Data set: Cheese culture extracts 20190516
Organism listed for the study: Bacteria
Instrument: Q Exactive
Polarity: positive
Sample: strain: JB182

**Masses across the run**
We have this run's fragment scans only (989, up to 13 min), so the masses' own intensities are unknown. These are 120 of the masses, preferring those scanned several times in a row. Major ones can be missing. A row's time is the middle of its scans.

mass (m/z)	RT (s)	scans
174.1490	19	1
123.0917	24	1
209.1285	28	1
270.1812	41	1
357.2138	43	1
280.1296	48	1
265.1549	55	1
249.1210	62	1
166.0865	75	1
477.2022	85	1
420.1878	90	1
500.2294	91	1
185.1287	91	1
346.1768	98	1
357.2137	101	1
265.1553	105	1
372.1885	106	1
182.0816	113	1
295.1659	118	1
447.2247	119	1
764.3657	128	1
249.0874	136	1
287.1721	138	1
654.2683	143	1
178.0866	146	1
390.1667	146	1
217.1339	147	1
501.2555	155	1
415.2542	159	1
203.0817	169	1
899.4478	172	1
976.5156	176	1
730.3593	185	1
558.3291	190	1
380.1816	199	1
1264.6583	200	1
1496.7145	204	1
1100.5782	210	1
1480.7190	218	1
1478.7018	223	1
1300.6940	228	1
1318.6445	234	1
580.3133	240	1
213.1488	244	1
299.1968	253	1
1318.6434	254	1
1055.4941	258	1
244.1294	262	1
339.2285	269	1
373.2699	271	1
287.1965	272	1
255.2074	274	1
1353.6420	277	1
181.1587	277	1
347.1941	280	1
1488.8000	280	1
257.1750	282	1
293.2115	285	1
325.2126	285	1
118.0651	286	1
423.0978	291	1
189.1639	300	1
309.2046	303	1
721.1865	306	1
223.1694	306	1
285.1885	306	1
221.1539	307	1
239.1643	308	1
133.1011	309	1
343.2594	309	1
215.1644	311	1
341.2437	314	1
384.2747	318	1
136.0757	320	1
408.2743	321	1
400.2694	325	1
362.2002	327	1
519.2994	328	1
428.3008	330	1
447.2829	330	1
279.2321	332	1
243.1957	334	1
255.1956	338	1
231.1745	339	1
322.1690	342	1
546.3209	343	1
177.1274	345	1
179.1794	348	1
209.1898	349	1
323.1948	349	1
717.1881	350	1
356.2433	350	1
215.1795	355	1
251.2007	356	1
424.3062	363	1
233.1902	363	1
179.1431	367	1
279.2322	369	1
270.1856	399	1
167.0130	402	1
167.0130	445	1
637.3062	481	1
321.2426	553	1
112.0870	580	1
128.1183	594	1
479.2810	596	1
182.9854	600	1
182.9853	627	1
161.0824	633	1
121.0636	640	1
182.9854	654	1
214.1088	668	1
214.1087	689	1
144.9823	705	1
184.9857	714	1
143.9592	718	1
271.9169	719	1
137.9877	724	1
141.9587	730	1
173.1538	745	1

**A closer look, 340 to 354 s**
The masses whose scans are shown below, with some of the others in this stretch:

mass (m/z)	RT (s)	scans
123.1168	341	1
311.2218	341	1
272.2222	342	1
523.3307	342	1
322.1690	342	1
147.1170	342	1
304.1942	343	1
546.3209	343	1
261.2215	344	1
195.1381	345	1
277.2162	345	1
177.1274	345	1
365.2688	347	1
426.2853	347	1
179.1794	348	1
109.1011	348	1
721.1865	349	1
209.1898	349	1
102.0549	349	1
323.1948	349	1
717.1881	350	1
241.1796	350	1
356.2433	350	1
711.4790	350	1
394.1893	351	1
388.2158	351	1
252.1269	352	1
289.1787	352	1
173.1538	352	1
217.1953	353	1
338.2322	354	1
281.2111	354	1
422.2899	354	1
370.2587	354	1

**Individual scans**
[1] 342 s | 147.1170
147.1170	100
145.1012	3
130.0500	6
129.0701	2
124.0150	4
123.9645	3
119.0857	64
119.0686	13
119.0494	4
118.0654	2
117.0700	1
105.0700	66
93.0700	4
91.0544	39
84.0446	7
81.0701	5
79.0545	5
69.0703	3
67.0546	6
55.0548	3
The ion is C11H15+.
Peaks: 147.1170 C11H15+ (precursor); 119.0857 C9H11+; 105.0700 C8H9+; 93.0700 C7H9+; 91.0544 C7H7+; 81.0701 C6H9+; 79.0545 C6H7+; 69.0703 C5H9+; 67.0546 C5H7+; 55.0548 C4H7+

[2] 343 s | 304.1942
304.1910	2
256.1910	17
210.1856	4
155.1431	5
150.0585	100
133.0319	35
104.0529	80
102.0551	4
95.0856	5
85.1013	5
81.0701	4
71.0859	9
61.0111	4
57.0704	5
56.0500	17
Level 2: C15H29NO3S | [M+H]+ | CCCCCCCCCC(=O)NC(CCSC)C(=O)O.
Peaks: 304.1910 C15H30NO3S+ (precursor); 256.1910 C14H26NO3+; 210.1856 C13H24NO+; 155.1431 C10H19O+ from *C(=O)CCCCCCCCC; 150.0585 C5H12NO2S+ from *NC(CCSC)C(=O)O; 133.0319 C5H9O2S+ from *C(CCSC)C(=O)O; 104.0529 C4H10NS+; 102.0551 C4H8NO2+; 95.0856 C7H11+; 85.1013 C6H13+ from *CCCCCC; 81.0701 C6H9+; 71.0859 C5H11+ from *CCCCC; 61.0111 C2H5S+; 57.0704 C4H9+ from *CCCC; 56.0500 C3H6N+

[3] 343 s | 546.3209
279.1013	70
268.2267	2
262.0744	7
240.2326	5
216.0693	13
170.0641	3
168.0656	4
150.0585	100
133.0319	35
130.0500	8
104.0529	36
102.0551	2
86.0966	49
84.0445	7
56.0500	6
Small ions: 130.0500 C5H8NO3+, 86.0966 C5H12N+, 84.0445 C4H6NO+, 56.0500 C3H6N+. Candidate ion formulas, none certain: C26H48N3O7S+, score 0.11.

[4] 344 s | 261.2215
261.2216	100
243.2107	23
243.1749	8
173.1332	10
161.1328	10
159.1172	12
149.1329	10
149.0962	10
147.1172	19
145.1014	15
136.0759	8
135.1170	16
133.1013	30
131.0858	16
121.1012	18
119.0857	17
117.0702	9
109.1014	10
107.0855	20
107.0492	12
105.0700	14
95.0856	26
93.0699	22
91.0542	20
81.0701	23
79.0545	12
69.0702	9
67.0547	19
A weak lead: FA 18:3, C18H30O2, [M+H-H2O]+.
Peaks: 261.2216 C18H29O+ (precursor); 243.2107 C18H27+; 173.1332 C13H17+; 161.1328 C12H17+; 159.1172 C12H15+; 149.1329 C11H17+; 149.0962 C10H13O+; 147.1172 C11H15+; 145.1014 C11H13+; 135.1170 C10H15+; 133.1013 C10H13+; 131.0858 C10H11+; 121.1012 C9H13+; 119.0857 C9H11+; 117.0702 C9H9+; 109.1014 C8H13+; 107.0855 C8H11+; 107.0492 C7H7O+; 105.0700 C8H9+; 95.0856 C7H11+; 93.0699 C7H9+; 91.0542 C7H7+; 81.0701 C6H9+; 79.0545 C6H7+; 69.0702 C5H9+; 67.0547 C5H7+

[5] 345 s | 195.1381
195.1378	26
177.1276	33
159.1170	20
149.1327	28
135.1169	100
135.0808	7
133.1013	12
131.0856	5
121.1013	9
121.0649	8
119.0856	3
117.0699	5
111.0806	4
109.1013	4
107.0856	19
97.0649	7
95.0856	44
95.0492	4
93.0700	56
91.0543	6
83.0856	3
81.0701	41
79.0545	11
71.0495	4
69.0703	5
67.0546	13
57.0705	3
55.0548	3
The ion is C12H19O2+.
Peaks: 195.1378 C12H19O2+ (precursor); 177.1276 C12H17O+; 159.1170 C12H15+; 149.1327 C11H17+; 135.1169 C10H15+; 135.0808 C9H11O+; 133.1013 C10H13+; 131.0856 C10H11+; 121.1013 C9H13+; 121.0649 C8H9O+; 117.0699 C9H9+; 111.0806 C7H11O+; 107.0856 C8H11+; 97.0649 C6H9O+; 95.0856 C7H11+; 93.0700 C7H9+; 91.0543 C7H7+; 81.0701 C6H9+; 79.0545 C6H7+; 71.0495 C4H7O+; 69.0703 C5H9+; 67.0546 C5H7+

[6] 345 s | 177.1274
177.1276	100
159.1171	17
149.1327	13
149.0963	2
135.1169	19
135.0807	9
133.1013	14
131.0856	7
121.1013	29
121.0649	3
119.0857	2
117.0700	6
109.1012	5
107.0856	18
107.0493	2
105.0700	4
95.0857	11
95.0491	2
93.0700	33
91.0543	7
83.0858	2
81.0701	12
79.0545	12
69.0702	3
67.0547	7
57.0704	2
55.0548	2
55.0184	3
The ion is C12H17O+.
Peaks: 177.1276 C12H17O+ (precursor); 159.1171 C12H15+; 149.1327 C11H17+; 149.0963 C10H13O+; 135.1169 C10H15+; 135.0807 C9H11O+; 133.1013 C10H13+; 131.0856 C10H11+; 121.1013 C9H13+; 121.0649 C8H9O+; 119.0857 C9H11+; 117.0700 C9H9+; 109.1012 C8H13+; 107.0856 C8H11+; 107.0493 C7H7O+; 105.0700 C8H9+; 95.0857 C7H11+; 95.0491 C6H7O+; 93.0700 C7H9+; 91.0543 C7H7+; 83.0858 C6H11+; 81.0701 C6H9+; 79.0545 C6H7+; 69.0702 C5H9+; 67.0547 C5H7+; 57.0704 C4H9+; 55.0548 C4H7+; 55.0184 C3H3O+

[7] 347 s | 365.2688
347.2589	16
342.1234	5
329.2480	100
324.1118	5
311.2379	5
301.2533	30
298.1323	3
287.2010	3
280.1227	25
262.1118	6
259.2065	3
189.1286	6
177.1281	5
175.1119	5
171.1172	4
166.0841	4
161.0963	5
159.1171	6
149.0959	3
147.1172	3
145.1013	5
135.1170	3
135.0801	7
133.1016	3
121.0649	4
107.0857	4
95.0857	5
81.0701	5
Likely formula C22H36O4 ([M+H]+, ion C22H37O4+).
Peaks: 347.2589 C22H35O3+; 329.2480 C22H33O2+; 311.2379 C22H31O+; 301.2533 C21H33O+; 189.1286 C13H17O+; 177.1281 C12H17O+; 175.1119 C12H15O+; 161.0963 C11H13O+; 159.1171 C12H15+; 145.1013 C11H13+; 135.0801 C9H11O+; 107.0857 C8H11+; 95.0857 C7H11+; 81.0701 C6H9+
Ranked candidates for C22H36O4 [M+H]+: 16,16-dimethyl Prostaglandin A1, CCCCC(C)(C)C(O)C=CC1C=CC(=O)C1CCCCCCC(=O)O, p=0.30; other, p=0.70

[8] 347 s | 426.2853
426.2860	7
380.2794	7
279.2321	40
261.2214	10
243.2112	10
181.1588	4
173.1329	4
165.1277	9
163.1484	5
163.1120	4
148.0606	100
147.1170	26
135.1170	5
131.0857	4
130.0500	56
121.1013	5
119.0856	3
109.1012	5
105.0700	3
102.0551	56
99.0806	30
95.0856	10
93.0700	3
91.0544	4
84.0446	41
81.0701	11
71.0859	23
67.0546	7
Likely formula C23H39NO6 ([M+H]+, ion C23H40NO6+).
Peaks: 426.2860 C23H40NO6+ (precursor); 380.2794 C22H38NO4+; 279.2321 C18H31O2+; 261.2214 C18H29O+; 243.2112 C18H27+; 181.1588 C12H21O+; 165.1277 C11H17O+; 163.1484 C12H19+; 148.0606 C5H10NO4+; 147.1170 C11H15+; 135.1170 C10H15+; 131.0857 C10H11+; 130.0500 C5H8NO3+; 121.1013 C9H13+; 109.1012 C8H13+; 102.0551 C4H8NO2+; 99.0806 C6H11O+; 95.0856 C7H11+; 84.0446 C4H6NO+; 81.0701 C6H9+; 71.0859 C5H11+; 67.0546 C5H7+

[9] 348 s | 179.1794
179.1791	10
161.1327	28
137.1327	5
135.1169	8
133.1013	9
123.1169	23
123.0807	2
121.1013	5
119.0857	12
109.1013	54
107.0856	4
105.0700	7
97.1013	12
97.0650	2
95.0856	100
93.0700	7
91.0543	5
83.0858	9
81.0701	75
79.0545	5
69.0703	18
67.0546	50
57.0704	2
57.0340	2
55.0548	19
The ion is C13H23+.
Peaks: 179.1791 C13H23+ (precursor); 137.1327 C10H17+; 135.1169 C10H15+; 123.1169 C9H15+; 121.1013 C9H13+; 109.1013 C8H13+; 97.1013 C7H13+; 95.0856 C7H11+; 93.0700 C7H9+; 83.0858 C6H11+; 81.0701 C6H9+; 79.0545 C6H7+; 69.0703 C5H9+; 67.0546 C5H7+; 55.0548 C4H7+

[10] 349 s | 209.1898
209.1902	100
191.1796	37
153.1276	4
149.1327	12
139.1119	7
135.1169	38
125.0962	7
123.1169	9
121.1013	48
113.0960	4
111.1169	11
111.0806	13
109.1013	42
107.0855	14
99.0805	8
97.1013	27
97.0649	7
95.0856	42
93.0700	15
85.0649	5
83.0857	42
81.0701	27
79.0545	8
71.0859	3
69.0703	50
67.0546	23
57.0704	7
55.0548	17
Likely formula C14H26O2 ([M+H-H2O]+, ion C14H25O+).
Peaks: 209.1902 C14H25O+ (precursor); 191.1796 C14H23+; 153.1276 C10H17O+; 149.1327 C11H17+; 139.1119 C9H15O+; 135.1169 C10H15+; 125.0962 C8H13O+; 123.1169 C9H15+; 121.1013 C9H13+; 113.0960 C7H13O+; 111.1169 C8H15+; 111.0806 C7H11O+; 109.1013 C8H13+; 107.0855 C8H11+; 99.0805 C6H11O+; 97.1013 C7H13+; 97.0649 C6H9O+; 95.0856 C7H11+; 93.0700 C7H9+; 85.0649 C5H9O+; 83.0857 C6H11+; 81.0701 C6H9+; 79.0545 C6H7+; 71.0859 C5H11+; 69.0703 C5H9+; 67.0546 C5H7+; 57.0704 C4H9+; 55.0548 C4H7+

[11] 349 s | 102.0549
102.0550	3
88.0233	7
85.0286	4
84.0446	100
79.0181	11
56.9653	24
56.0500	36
Likely formula C4H7NO2 ([M+H]+, ion C4H8NO2+).
Peaks: 102.0550 C4H8NO2+ (precursor); 84.0446 C4H6NO+; 56.0500 C3H6N+
Ranked candidates: 3-iminobutanoic acid, CC(=N)CC(=O)O as [M+H]+, p=0.06; .gamma.-Amino-.beta.-hydroxybutyric acid, NCC(O)CC(=O)O as [M+H-H2O]+, p=0.05; O=C1CC(O)CN1 as [M+H]+, p=0.04; other, p=0.85

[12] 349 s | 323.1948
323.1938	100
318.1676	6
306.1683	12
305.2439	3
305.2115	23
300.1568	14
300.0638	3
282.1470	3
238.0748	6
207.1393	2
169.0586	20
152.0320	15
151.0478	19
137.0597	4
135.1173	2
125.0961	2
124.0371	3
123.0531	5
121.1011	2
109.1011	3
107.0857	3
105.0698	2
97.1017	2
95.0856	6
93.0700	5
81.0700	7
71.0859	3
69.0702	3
The ion is C15H28N2NaO4+.
Peaks: 323.1938 C15H28N2NaO4+ (precursor); 306.1683 C15H25NNaO4+; 169.0586 C5H10N2NaO3+; 152.0320 C5H7NNaO3+; 151.0478 C5H8N2NaO2+; 137.0597 C8H9O2+; 135.1173 C10H15+; 125.0961 C8H13O+; 124.0371 C4H7NNaO2+; 123.0531 C4H8N2NaO+; 121.1011 C9H13+; 109.1011 C8H13+; 107.0857 C8H11+; 105.0698 C8H9+; 97.1017 C7H13+; 95.0856 C7H11+; 93.0700 C7H9+; 81.0700 C6H9+; 71.0859 C5H11+; 69.0702 C5H9+

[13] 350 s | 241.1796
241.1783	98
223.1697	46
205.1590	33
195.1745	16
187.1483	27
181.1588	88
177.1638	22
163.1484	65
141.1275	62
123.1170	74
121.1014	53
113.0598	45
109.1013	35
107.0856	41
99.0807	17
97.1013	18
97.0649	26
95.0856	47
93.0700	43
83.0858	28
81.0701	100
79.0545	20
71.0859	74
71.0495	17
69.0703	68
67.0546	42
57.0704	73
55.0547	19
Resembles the [M+H-H2O]+ spectrum of 12-Hydroxy lauric acid (O=C(O)CCCCCCCCCCCO, m/z 199.1693); the precursor differs by +C2H2O. That gives C14H25O3+. The formula is firmer than the structure.
Peaks: 241.1783 C14H25O3+ (precursor); 223.1697 C14H23O2+; 205.1590 C14H21O+; 181.1588 C12H21O+; 163.1484 C12H19+; 141.1275 C9H17O+; 123.1170 C9H15+; 121.1014 C9H13+; 113.0598 C6H9O2+; 109.1013 C8H13+; 107.0856 C8H11+; 99.0807 C6H11O+; 97.1013 C7H13+; 97.0649 C6H9O+; 95.0856 C7H11+; 93.0700 C7H9+; 83.0858 C6H11+; 81.0701 C6H9+; 79.0545 C6H7+; 71.0859 C5H11+; 71.0495 C4H7O+; 69.0703 C5H9+; 67.0546 C5H7+; 57.0704 C4H9+; 55.0547 C4H7+

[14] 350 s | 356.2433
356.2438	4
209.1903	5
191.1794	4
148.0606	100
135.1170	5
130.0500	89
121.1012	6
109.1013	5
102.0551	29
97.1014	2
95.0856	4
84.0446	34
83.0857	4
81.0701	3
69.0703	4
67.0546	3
The ion is C19H34NO5+.
Peaks: 356.2438 C19H34NO5+ (precursor); 209.1903 C14H25O+; 148.0606 C5H10NO4+; 135.1170 C10H15+; 130.0500 C5H8NO3+; 121.1012 C9H13+; 109.1013 C8H13+; 102.0551 C4H8NO2+; 95.0856 C7H11+; 84.0446 C4H6NO+; 69.0703 C5H9+

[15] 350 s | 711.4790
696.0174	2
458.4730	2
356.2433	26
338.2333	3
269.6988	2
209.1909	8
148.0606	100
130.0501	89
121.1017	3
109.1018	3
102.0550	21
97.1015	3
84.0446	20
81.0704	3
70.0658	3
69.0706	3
Best ion formula, uncertain: C38H67N2O10+. This ion alone may not settle the call.
Peaks: 356.2433 C19H34NO5+; 209.1909 C14H25O+; 148.0606 C5H10NO4+; 130.0501 C5H8NO3+; 102.0550 C4H8NO2+; 84.0446 C4H6NO+

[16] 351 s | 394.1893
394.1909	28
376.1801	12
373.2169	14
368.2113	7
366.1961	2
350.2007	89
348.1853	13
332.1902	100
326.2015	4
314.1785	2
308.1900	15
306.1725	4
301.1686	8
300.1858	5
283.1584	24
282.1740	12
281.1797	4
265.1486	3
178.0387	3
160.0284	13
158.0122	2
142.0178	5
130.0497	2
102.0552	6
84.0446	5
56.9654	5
Precursor loses CO2 to 350.2007, C3H2O3 to 308.1900. Small ions: 102.0552 C4H8NO2+. Candidate ion formulas, none certain: C20H29ClN3O3+, score 0.37; C19H29N3O4P+, score 0.16.

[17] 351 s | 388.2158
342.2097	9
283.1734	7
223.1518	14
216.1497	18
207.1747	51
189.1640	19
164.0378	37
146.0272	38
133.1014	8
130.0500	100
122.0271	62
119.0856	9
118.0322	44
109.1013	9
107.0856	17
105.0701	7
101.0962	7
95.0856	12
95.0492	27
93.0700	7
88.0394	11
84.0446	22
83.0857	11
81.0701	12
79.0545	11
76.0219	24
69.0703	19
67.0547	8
Likely formula C19H33NO5S ([M+H]+, ion C19H34NO5S+).
Peaks: 342.2097 C18H32NO3S+; 283.1734 C16H27O2S+; 223.1518 C14H23S+; 207.1747 C14H23O+; 189.1640 C14H21+; 164.0378 C5H10NO3S+; 146.0272 C5H8NO2S+; 133.1014 C10H13+; 130.0500 C5H8NO3+; 122.0271 C3H8NO2S+; 119.0856 C9H11+; 118.0322 C4H8NOS+; 109.1013 C8H13+; 107.0856 C8H11+; 105.0701 C8H9+; 101.0962 C6H13O+; 95.0856 C7H11+; 95.0492 C6H7O+; 93.0700 C7H9+; 88.0394 C3H6NO2+; 84.0446 C4H6NO+; 83.0857 C6H11+; 81.0701 C6H9+; 79.0545 C6H7+; 76.0219 C2H6NS+; 69.0703 C5H9+; 67.0547 C5H7+
Ranked candidates for C19H33NO5S [M+H]+: CCCCCCCCCC=CC(CC(=O)O)SCC(NC(C)=O)C(=O)O (in silico), p=0.09; CCCCCCCCCC1CC(SCC(NC(C)=O)C(=O)O)CC(=O)O1 (in silico), p=0.03; other, p=0.88

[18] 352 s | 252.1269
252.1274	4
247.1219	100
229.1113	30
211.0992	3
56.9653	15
Probably not a sample metabolite as such: calcium adduct ion, CaC12H22NO2+.

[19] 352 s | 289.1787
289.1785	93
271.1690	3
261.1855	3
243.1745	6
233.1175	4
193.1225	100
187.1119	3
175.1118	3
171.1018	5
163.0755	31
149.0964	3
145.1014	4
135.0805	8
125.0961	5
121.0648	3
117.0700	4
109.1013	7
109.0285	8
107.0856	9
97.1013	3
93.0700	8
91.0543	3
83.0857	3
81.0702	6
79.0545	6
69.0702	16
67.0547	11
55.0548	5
Small ions: 171.1018 C9H15O3+, 135.0805 C9H11O+, 125.0961 C8H13O+, 109.1013 C8H13+, 109.0285 C6H5O2+, 107.0856 C8H11+, 93.0700 C7H9+, 81.0702 C6H9+, 79.0545 C6H7+, 69.0702 C5H9+, 67.0547 C5H7+, 55.0548 C4H7+. Candidate ion formulas, none certain: C14H26KN4+, score 0.09.

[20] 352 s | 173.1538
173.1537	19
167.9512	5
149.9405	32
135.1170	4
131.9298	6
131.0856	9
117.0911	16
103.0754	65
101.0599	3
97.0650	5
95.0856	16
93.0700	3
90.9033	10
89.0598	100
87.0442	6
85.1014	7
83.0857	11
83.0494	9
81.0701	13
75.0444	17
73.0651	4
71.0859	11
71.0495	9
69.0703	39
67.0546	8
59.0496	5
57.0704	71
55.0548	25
The ion is C10H21O2+.
Peaks: 173.1537 C10H21O2+ (precursor); 117.0911 C6H13O2+; 103.0754 C5H11O2+; 95.0856 C7H11+; 87.0442 C4H7O2+; 85.1014 C6H13+; 83.0857 C6H11+; 83.0494 C5H7O+; 81.0701 C6H9+; 75.0444 C3H7O2+; 71.0859 C5H11+; 71.0495 C4H7O+; 69.0703 C5H9+; 67.0546 C5H7+; 59.0496 C3H7O+; 57.0704 C4H9+; 55.0548 C4H7+

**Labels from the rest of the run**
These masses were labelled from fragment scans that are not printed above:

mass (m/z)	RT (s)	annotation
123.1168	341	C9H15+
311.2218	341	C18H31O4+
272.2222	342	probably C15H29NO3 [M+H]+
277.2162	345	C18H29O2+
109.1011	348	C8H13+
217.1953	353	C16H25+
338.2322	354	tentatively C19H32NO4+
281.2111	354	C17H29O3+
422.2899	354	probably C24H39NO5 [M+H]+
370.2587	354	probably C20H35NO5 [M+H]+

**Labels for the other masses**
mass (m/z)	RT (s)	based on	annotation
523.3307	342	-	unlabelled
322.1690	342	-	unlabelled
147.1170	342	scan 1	C11H15+
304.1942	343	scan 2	putatively CCCCCCCCCC(=O)NC(CCSC)C(=O)O, C15H29NO3S [M+H]+
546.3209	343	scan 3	unlabelled
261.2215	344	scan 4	tentatively FA 18:3, C18H30O2 [M+H-H2O]+
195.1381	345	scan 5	C12H19O2+
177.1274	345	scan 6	C12H17O+
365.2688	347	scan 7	probably C22H36O4 [M+H]+
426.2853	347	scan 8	probably C23H39NO6 [M+H]+
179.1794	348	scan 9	C13H23+
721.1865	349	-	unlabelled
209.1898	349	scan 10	probably C14H26O2 [M+H-H2O]+
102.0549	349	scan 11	probably C4H7NO2 [M+H]+
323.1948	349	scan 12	C15H28N2NaO4+
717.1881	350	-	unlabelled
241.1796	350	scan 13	C14H25O3+
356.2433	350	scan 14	C19H34NO5+
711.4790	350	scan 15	tentatively C38H67N2O10+
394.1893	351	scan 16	unlabelled
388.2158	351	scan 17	probably C19H33NO5S [M+H]+
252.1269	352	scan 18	probably a calcium adduct ion
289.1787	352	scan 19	unlabelled
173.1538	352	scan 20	C10H21O2+